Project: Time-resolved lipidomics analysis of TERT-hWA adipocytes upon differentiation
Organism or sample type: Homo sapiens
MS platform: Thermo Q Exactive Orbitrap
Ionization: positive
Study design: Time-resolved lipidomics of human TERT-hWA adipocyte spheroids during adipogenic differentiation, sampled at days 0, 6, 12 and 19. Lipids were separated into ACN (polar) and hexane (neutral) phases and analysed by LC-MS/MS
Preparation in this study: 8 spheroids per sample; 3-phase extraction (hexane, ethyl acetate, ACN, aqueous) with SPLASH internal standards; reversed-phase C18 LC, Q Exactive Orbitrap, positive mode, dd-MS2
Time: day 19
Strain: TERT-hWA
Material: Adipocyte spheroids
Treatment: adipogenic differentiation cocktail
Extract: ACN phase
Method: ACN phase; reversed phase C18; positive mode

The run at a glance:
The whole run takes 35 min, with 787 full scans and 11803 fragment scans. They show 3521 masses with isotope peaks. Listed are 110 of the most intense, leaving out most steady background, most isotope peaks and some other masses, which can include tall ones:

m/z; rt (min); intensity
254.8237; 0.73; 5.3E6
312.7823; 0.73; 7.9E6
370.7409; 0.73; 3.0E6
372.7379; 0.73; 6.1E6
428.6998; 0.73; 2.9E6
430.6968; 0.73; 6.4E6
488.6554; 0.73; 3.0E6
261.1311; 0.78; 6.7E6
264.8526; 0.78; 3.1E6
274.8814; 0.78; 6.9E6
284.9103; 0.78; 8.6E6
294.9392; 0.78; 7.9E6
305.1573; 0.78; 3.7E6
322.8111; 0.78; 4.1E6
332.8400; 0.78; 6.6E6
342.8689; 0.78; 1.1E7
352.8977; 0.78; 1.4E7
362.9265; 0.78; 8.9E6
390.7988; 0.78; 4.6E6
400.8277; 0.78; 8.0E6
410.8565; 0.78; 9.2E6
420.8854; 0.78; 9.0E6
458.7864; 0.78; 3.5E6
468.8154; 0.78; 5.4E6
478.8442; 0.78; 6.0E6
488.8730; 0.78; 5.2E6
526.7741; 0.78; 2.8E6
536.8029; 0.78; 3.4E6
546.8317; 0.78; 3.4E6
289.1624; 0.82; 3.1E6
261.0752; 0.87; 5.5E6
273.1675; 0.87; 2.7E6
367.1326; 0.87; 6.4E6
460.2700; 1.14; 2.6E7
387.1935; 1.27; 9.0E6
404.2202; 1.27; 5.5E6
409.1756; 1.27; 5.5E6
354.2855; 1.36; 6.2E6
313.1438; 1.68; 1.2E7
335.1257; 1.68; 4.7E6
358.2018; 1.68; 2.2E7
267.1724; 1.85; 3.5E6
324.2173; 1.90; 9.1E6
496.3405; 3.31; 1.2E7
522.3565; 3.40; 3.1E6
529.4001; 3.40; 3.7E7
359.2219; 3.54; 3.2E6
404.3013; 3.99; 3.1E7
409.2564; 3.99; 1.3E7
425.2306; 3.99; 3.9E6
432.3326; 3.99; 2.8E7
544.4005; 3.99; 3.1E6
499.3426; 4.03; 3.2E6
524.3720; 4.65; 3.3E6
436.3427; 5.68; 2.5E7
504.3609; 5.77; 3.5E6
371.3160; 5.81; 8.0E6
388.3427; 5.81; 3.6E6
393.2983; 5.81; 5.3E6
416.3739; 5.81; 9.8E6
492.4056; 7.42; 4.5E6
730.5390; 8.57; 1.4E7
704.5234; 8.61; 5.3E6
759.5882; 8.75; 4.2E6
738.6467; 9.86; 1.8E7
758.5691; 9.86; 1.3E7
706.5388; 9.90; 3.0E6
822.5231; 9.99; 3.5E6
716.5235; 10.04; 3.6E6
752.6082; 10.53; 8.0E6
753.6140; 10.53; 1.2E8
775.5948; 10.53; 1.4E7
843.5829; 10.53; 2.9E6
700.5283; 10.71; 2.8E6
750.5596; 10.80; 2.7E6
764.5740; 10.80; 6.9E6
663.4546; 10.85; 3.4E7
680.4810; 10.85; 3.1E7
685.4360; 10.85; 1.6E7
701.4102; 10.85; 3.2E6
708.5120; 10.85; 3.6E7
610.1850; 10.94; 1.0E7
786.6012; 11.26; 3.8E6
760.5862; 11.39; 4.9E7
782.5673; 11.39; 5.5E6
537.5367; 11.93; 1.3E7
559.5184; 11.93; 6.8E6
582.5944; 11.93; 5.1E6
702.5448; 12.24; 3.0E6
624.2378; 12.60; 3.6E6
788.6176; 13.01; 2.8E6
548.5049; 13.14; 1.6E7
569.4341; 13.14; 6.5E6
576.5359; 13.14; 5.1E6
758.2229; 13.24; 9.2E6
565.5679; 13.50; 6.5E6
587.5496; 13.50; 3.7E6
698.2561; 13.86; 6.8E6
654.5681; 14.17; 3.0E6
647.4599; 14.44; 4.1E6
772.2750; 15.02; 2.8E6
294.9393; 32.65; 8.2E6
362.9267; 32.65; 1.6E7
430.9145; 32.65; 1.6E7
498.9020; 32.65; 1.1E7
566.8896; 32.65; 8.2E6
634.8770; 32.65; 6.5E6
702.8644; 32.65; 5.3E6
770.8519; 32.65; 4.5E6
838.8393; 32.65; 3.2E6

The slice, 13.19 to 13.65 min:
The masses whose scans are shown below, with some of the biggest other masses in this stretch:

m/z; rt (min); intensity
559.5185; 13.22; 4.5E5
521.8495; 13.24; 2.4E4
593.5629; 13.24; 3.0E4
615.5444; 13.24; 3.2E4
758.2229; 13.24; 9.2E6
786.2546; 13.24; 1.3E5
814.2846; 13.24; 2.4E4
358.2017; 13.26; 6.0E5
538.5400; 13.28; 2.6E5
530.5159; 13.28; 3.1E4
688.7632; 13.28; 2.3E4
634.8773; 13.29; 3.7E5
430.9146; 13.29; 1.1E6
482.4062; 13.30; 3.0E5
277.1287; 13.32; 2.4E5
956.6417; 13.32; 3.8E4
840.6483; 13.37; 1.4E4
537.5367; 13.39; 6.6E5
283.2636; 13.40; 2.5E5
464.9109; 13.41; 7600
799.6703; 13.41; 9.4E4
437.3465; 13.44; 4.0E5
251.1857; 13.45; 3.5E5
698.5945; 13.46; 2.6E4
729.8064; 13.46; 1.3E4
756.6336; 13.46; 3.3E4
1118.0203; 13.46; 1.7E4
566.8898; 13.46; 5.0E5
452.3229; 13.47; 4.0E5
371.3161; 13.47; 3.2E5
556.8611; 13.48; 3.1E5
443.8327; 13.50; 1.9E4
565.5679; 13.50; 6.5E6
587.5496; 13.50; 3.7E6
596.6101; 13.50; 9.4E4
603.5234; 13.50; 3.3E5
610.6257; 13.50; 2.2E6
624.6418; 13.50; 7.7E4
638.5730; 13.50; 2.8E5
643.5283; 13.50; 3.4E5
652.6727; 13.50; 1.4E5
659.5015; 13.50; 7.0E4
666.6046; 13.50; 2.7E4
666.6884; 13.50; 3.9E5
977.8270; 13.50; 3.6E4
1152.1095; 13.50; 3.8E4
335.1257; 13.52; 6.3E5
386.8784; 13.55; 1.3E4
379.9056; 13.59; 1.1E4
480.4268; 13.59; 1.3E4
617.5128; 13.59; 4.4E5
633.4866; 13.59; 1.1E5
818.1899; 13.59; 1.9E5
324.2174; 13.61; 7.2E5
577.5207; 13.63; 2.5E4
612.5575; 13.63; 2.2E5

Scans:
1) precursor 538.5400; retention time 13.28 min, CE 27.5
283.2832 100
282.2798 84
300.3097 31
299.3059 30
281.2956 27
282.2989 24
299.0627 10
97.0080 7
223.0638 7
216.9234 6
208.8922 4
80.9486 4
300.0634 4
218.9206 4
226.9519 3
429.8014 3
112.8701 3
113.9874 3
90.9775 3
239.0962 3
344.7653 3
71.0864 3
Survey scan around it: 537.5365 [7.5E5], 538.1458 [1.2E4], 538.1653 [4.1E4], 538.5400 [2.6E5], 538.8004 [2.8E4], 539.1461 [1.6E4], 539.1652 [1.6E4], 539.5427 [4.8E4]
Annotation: Composition C34H69N2O2+; not identified further. What was isolated is the M+1 isotope of that ion.

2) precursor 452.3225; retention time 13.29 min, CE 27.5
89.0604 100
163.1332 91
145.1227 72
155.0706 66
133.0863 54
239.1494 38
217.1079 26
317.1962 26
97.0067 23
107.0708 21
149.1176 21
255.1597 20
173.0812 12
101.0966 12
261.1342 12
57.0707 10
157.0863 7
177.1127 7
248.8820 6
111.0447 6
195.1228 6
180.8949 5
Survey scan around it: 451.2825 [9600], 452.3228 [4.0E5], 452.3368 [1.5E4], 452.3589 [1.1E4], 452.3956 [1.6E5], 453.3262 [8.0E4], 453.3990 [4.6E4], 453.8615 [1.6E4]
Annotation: Likely Bis[2-(2-butoxyethoxy)ethyl] hexandioate, CCCCOCCOCCOC(=O)CCCCC(=O)OCCOCCOCCCC (C22H42O8, [M+NH4]+).
Peak formulas, by exact mass:
m/z 239.1494 C10H23O6+
m/z 217.1079 C10H17O5+
m/z 195.1228 C8H19O5+
m/z 177.1127 C8H17O4+
m/z 173.0812 C8H13O4+
m/z 163.1332 C8H19O3+ (*OCCOCCOCCCC)
m/z 157.0863 C8H13O3+
m/z 155.0706 C8H11O3+
m/z 149.1176 C7H17O3+
m/z 145.1227 C8H17O2+ (*CCOCCOCCCC)
m/z 133.0863 C6H13O3+
m/z 111.0447 C6H7O2+
m/z 107.0708 C4H11O3+
m/z 101.0966 C6H13O+ (*CCOCCCC)
m/z 89.0604 C4H9O2+
m/z 57.0707 C4H9+ (*CCCC)
Possible structures for C22H42O8 [M+NH4]+ (probability):
Bis[2-(2-butoxyethoxy)ethyl] hexandioate, CCCCOCCOCCOC(=O)CCCCC(=O)OCCOCCOCCCC: 0.71
not listed: 0.29

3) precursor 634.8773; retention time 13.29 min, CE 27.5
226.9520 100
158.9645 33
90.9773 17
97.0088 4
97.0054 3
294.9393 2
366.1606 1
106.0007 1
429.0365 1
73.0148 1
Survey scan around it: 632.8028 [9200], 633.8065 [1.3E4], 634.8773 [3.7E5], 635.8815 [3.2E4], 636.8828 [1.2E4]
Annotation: Reads as salt cluster ion.

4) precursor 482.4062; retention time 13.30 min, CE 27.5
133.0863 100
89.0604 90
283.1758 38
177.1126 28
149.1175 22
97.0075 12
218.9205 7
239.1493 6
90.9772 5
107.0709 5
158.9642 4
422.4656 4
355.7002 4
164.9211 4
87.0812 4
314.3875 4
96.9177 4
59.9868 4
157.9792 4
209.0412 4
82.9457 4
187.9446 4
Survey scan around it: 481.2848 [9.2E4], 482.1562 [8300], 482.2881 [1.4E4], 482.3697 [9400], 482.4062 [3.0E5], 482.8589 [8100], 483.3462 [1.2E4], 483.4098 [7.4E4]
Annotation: Likely formula C25H52O7 ([M+NH4]+, ion C25H56NO7+). Class: Organooxygen compounds.
Peak formulas, by exact mass:
m/z 283.1758 C12H27O7+
m/z 239.1493 C10H23O6+
m/z 149.1175 C7H17O3+
m/z 107.0709 C4H11O3+
m/z 87.0812 C5H11O+
Possible structures for C25H52O7 [M+NH4]+ (probability):
CCCCCCCCCCCCCOCCOCCOCCOCCOCCOCCO: 0.27
CCCCCCCCCCCC(C)OCCOCCOCCOCCOCCOCCO (in silico): 0.08
not listed: 0.65

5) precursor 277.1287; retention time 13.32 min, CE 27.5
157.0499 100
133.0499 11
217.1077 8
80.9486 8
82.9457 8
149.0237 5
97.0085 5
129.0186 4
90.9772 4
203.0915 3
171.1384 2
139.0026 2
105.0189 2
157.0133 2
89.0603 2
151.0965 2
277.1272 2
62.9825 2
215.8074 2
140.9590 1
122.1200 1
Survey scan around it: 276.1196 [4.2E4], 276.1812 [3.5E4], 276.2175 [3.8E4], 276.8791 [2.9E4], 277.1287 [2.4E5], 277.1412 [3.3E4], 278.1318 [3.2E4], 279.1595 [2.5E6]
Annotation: Likely Triethyl citrate, CCOC(=O)CC(O)(CC(=O)OCC)C(=O)OCC (C12H20O7, [M+H]+). Class: Carboxylic acids and derivatives.
Peak formulas, by exact mass:
m/z 277.1272 C12H21O7+ precursor
m/z 217.1077 C10H17O5+ (C2H4O2 lost)
m/z 157.0499 C7H9O4+
m/z 149.0237 C8H5O3+
m/z 133.0499 C5H9O4+
m/z 129.0186 C5H5O4+
Possible structures for C12H20O7 [M+H]+ (probability):
Triethyl citrate, CCOC(=O)CC(O)(CC(=O)OCC)C(=O)OCC: 0.88
not listed: 0.12

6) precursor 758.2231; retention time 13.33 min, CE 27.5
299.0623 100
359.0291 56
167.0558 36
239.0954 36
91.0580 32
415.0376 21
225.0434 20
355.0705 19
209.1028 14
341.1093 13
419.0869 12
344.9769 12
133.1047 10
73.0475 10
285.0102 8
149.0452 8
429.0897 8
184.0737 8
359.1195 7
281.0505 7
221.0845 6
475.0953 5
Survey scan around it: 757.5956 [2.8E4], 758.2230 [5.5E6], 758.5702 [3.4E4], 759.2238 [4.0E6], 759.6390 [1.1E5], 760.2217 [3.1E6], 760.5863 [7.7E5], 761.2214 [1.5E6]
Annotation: Reads as siloxane background ion.

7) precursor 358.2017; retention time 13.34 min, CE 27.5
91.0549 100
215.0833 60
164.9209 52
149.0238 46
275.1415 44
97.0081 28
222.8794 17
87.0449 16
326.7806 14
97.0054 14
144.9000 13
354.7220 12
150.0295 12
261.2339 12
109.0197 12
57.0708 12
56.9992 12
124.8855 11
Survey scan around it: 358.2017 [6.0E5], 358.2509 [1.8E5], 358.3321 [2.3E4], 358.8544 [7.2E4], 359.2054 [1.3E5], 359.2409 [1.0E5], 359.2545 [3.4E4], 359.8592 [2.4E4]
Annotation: Best ion formula, uncertain: C21H28NO4+. This scan alone may not settle the call. Some main peaks are unassigned, so the spectrum may be mixed.

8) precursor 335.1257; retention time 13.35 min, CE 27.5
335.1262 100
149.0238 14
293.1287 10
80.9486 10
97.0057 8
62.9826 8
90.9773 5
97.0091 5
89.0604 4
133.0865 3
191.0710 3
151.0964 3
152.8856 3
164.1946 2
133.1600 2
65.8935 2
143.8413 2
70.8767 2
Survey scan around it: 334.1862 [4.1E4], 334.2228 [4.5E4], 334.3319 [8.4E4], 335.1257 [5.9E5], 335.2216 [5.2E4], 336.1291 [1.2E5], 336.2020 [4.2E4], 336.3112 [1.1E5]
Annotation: Composition C19H20NaO4+; not identified further. Another ion of the same compound would help confirm this.

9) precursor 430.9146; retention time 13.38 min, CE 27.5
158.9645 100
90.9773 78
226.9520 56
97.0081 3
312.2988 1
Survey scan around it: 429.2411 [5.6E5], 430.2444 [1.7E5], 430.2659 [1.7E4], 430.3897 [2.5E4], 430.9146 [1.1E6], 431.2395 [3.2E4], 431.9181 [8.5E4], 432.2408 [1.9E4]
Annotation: Reads as salt cluster ion.

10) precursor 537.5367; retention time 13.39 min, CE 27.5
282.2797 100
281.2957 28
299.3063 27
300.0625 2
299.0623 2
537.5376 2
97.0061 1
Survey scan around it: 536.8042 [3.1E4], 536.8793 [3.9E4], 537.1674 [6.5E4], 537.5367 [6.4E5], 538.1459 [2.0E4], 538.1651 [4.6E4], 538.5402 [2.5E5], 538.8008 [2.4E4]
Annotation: [M+H]+ of C34H68N2O2; probably N-[2-(hexadecanoylamino)ethyl]hexadecanamide, CCCCCCCCCCCCCCCC(=O)NCCNC(=O)CCCCCCCCCCCCCCC or a near isomer. Class: Fatty Acyls.
Peak formulas, by exact mass:
m/z 537.5376 C34H69N2O2+ precursor
m/z 299.3063 C18H39N2O+
m/z 282.2797 C18H36NO+
m/z 281.2957 C18H37N2+

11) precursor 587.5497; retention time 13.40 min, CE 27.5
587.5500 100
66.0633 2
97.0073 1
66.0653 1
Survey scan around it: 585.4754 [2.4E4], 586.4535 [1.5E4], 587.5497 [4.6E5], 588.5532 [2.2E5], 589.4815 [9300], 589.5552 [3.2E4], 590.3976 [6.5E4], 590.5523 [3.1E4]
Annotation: Composition C36H72N2NaO2+; not identified further. Another ion of the same compound would help confirm this.

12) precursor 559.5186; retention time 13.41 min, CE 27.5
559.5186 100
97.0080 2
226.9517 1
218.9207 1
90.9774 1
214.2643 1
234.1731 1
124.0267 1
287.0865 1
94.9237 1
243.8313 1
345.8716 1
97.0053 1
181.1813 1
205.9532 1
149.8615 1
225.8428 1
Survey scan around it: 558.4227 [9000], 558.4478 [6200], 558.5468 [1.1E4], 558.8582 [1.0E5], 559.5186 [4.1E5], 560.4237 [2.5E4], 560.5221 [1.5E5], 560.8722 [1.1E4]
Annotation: Composition C34H68N2NaO2+; not identified further. Another ion of the same compound would help confirm this.

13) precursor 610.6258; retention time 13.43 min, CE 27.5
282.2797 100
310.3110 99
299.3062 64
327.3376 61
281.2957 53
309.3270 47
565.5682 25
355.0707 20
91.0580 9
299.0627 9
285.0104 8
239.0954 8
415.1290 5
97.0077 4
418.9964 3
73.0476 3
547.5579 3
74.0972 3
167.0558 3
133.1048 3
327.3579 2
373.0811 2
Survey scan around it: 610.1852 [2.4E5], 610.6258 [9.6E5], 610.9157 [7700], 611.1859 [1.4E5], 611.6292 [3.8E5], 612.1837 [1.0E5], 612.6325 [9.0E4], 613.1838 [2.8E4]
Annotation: Losses from the precursor: C2H7N to 565.5682. Candidate ion formulas, none certain: C38H80N3O2+, score 0.69. Assuming C38H80N3O2+: fragments: 565.5682 C36H73N2O2+, 327.3376 C20H43N2O+, 310.3110 C20H40NO+, 309.3270 C20H41N2+, 299.3062 C18H39N2O+, 282.2797 C18H36NO+, 281.2957 C18H37N2+. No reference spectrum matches.

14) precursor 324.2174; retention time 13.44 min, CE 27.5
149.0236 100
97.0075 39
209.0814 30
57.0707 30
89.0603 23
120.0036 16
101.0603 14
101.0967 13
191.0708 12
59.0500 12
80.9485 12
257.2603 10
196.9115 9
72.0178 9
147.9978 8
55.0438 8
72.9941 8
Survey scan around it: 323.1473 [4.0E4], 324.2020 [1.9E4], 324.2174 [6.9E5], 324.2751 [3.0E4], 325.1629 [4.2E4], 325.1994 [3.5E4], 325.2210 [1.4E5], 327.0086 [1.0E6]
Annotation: Likely formula C18H26O4 ([M+NH4]+, ion C18H30NO4+). Class: Benzene and substituted derivatives.
Peak formulas, by exact mass:
m/z 209.0814 C11H13O4+
m/z 149.0236 C8H5O3+
m/z 101.0967 C6H13O+
m/z 101.0603 C5H9O2+
m/z 59.0500 C3H7O+
m/z 57.0707 C4H9+
Possible structures for C18H26O4 [M+NH4]+ (probability):
2-O-heptyl 1-O-propyl benzene-1,2-dicarboxylate, CCCCCCCOC(=O)c1ccccc1C(=O)OCCC: 0.16
CCCOC(=O)c1ccccc1C(=O)OC(C(C)C)C(C)C: 0.06
4-O-heptyl 1-O-propyl benzene-1,4-dicarboxylate, CCCCCCCOC(=O)c1ccc(C(=O)OCCC)cc1: 0.05
3-O-heptyl 1-O-propyl benzene-1,3-dicarboxylate, CCCCCCCOC(=O)c1cccc(C(=O)OCCC)c1: 0.03
not listed: 0.70

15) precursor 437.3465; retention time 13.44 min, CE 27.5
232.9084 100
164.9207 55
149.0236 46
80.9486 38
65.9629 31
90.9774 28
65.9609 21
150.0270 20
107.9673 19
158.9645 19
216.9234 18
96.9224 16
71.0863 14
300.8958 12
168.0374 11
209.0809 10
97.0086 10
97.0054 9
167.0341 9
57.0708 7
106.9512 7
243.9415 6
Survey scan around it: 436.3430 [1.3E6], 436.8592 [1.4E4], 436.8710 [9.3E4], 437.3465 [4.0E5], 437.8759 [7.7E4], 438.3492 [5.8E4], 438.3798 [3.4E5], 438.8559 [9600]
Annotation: Composition C26H46NO4+; not identified further. What was isolated is the M+1 isotope of that ion.

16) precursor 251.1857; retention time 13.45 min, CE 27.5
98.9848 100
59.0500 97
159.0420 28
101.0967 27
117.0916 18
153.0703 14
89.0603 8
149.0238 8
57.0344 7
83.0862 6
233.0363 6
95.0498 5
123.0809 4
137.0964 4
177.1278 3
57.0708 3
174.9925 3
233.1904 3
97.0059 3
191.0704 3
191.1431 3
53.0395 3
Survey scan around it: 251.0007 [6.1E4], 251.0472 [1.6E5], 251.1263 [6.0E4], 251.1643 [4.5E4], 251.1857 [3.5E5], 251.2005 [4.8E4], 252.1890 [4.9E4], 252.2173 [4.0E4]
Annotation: Likely formula C12H26O5 ([M+H]+, ion C12H27O5+). The spectrum may be mixed.

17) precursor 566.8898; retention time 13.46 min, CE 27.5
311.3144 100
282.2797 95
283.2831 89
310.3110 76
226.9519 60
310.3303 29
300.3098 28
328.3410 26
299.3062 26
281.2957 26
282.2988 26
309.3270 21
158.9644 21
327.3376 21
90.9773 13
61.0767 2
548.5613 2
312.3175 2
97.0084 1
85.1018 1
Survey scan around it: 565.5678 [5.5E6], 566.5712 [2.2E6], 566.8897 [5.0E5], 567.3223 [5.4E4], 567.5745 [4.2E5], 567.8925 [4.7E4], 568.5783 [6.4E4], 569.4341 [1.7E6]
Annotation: Reads as salt cluster ion. This scan alone may not settle the call. The spectrum may be mixed.

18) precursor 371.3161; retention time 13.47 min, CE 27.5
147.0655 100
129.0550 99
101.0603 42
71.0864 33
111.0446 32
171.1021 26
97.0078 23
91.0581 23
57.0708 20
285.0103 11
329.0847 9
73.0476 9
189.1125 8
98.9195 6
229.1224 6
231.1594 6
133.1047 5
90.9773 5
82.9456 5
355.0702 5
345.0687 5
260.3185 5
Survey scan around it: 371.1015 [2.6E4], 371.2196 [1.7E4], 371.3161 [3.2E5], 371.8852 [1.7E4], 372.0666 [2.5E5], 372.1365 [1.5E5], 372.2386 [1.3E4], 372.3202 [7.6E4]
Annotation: Tentatively Di(2-ethylhexyl) adipate, CCCCC(CC)COC(=O)CCCCC(=O)OCC(CC)CCCC (C22H42O4, [M+H]+). Class: Fatty Acyls.
Peak formulas, by exact mass:
m/z 231.1594 C12H23O4+
m/z 189.1125 C9H17O4+
m/z 171.1021 C9H15O3+
m/z 147.0655 C6H11O4+
m/z 129.0550 C6H9O3+
m/z 111.0446 C6H7O2+
m/z 101.0603 C5H9O2+
m/z 71.0864 C5H11+
m/z 57.0708 C4H9+
Possible structures for C22H42O4 [M+H]+ (probability):
Di(2-ethylhexyl) adipate, CCCCC(CC)COC(=O)CCCCC(=O)OCC(CC)CCCC: 0.66
Dioctyl adipate, CCCCCCCCOC(=O)CCCCC(=O)OCCCCCCCC: 0.08
not listed: 0.26

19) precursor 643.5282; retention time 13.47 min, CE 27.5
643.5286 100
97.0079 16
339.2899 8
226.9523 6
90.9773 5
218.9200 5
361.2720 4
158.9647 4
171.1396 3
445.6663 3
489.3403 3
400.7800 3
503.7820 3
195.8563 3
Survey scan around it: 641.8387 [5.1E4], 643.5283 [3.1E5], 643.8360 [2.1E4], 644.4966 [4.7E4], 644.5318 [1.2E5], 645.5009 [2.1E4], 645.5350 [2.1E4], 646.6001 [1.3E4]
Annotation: Composition C39H72NaO5+; not identified further. Another ion of the same compound would help confirm this.

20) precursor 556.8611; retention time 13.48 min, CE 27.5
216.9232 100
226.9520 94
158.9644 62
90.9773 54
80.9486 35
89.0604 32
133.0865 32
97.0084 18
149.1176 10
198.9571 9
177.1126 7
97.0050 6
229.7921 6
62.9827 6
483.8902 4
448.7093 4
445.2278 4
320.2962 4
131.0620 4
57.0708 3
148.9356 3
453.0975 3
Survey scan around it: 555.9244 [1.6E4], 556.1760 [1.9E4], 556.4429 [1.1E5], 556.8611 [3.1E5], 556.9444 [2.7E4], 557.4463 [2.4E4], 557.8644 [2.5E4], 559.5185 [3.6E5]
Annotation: Reads as inorganic or metal-containing ion.

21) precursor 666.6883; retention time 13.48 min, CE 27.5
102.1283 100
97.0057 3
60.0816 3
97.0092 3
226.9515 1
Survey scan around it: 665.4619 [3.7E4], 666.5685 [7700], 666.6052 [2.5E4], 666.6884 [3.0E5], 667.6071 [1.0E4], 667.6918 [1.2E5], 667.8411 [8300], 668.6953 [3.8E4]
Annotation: Small ions: 102.1283 C6H16N+. Candidate ion formulas, none certain: C42H88N3O2+, score 0.34. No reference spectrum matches.

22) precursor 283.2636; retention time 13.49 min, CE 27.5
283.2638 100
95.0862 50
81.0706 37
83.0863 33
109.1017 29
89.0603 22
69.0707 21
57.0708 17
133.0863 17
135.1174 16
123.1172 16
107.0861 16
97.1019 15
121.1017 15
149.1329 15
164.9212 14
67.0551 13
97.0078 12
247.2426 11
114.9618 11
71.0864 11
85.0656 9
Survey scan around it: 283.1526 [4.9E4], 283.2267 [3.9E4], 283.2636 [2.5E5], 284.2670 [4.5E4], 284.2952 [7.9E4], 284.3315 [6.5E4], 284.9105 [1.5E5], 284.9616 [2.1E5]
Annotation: Likely formula C18H34O2 ([M+H]+, ion C18H35O2+).
Peak formulas, by exact mass:
m/z 283.2638 C18H35O2+ precursor
m/z 247.2426 C18H31+ (2 H2O lost)
m/z 149.1329 C11H17+
m/z 135.1174 C10H15+
m/z 123.1172 C9H15+
m/z 121.1017 C9H13+
m/z 109.1017 C8H13+
m/z 107.0861 C8H11+
m/z 97.1019 C7H13+
m/z 95.0862 C7H11+
m/z 85.0656 C5H9O+
m/z 83.0863 C6H11+
m/z 81.0706 C6H9+
m/z 71.0864 C5H11+
m/z 69.0707 C5H9+
m/z 67.0551 C5H7+
m/z 57.0708 C4H9+

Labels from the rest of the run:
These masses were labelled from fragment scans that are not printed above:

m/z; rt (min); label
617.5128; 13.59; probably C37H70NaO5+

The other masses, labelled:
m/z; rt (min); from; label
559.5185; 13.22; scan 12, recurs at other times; probably C34H68N2NaO2+ (perhaps background, or a peak's tail)
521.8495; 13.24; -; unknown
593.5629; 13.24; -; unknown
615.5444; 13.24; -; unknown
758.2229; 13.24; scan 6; probably a siloxane background ion
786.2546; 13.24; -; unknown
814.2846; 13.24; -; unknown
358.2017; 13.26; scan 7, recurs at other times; tentatively C21H28NO4+ (the spectrum may be mixed) (perhaps background, or a peak's tail)
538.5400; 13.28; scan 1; perhaps an isotope peak of C34H69N2O2+
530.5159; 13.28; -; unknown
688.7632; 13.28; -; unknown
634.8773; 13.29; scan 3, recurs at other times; probably a salt cluster ion (perhaps background, or a peak's tail)
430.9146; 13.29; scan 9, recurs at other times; probably a salt cluster ion (perhaps background, or a peak's tail)
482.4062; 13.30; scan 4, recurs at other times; probably C25H52O7 [M+NH4]+ (perhaps background, or a peak's tail)
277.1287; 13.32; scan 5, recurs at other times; likely Triethyl citrate, C12H20O7 [M+H]+, usually a lab contaminant (perhaps background, or a peak's tail)
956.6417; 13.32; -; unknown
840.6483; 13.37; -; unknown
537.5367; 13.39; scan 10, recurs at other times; likely N-[2-(hexadecanoylamino)ethyl]hexadecanamide or an isomer, C34H68N2O2 [M+H]+, usually a lab contaminant (perhaps background, or a peak's tail)
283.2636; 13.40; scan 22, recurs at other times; probably C18H34O2 [M+H]+ (perhaps background, or a peak's tail)
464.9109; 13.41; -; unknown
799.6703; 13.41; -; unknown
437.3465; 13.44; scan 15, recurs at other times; perhaps an isotope peak of C26H46NO4+ (perhaps background, or a peak's tail)
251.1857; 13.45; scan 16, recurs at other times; probably C12H26O5 [M+H]+ (the spectrum may be mixed) (perhaps background, or a peak's tail)
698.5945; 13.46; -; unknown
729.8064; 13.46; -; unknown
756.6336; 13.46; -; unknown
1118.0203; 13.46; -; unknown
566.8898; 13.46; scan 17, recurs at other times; probably a salt cluster ion (perhaps background, or a peak's tail)
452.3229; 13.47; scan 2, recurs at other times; likely Bis[2-(2-butoxyethoxy)ethyl] hexandioate, C22H42O8 [M+NH4]+, usually a lab contaminant (perhaps background, or a peak's tail)
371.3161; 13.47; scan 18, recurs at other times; tentatively Di(2-ethylhexyl) adipate, C22H42O4 [M+H]+, usually a lab contaminant (perhaps background, or a peak's tail)
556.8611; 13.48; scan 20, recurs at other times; probably an inorganic or metal-containing ion (perhaps background, or a peak's tail)
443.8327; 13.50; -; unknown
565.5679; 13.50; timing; probably [M+H]+ of the molecule that gives 587.5496 (C36H72N2O2)
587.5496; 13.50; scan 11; probably C36H72N2NaO2+, which with 565.5679, 603.5234 and 1152.1095 fits [M+Na]+ of C36H72N2O2
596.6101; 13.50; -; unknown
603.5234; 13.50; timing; probably [M+K]+ of the molecule that gives 587.5496 (C36H72N2O2)
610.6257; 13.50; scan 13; unknown
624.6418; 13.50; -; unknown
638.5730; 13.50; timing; probably [M+NH4]+ of the molecule that gives 643.5283 (C39H72O5)
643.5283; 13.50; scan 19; probably C39H72NaO5+, which with 638.5730 and 659.5015 fits [M+Na]+ of C39H72O5
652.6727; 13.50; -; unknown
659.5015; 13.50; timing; probably [M+K]+ of the molecule that gives 643.5283 (C39H72O5)
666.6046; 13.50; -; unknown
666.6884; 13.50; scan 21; unknown
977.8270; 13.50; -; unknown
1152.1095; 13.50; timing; probably [2M+Na]+ of the molecule that gives 587.5496 (C36H72N2O2)
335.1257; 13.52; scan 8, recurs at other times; probably C19H20NaO4+ (perhaps background, or a peak's tail)
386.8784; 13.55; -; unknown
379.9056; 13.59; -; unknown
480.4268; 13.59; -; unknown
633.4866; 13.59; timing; probably [M+K]+ of the molecule that gives 617.5128 (C37H70O5)
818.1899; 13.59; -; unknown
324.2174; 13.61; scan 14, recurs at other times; probably C18H26O4 [M+NH4]+ (perhaps background, or a peak's tail)
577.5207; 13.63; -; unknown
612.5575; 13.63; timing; probably [M+NH4]+ of the molecule that gives 617.5128 (C37H70O5)

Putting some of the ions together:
- At 13.50 min, 4 masses probably come from one molecule, C36H72N2O2: 587.5496 [M+Na]+, 565.5679 [M+H]+, 603.5234 [M+K]+ and 1152.1095 [2M+Na]+.
- At 13.50 min, 3 masses probably come from one molecule, C39H72O5: 643.5283 [M+Na]+, 638.5730 [M+NH4]+ and 659.5015 [M+K]+.
- At 13.59 min, 3 masses probably come from one molecule, C37H70O5: 617.5128 [M+Na]+, 612.5575 [M+NH4]+ and 633.4866 [M+K]+.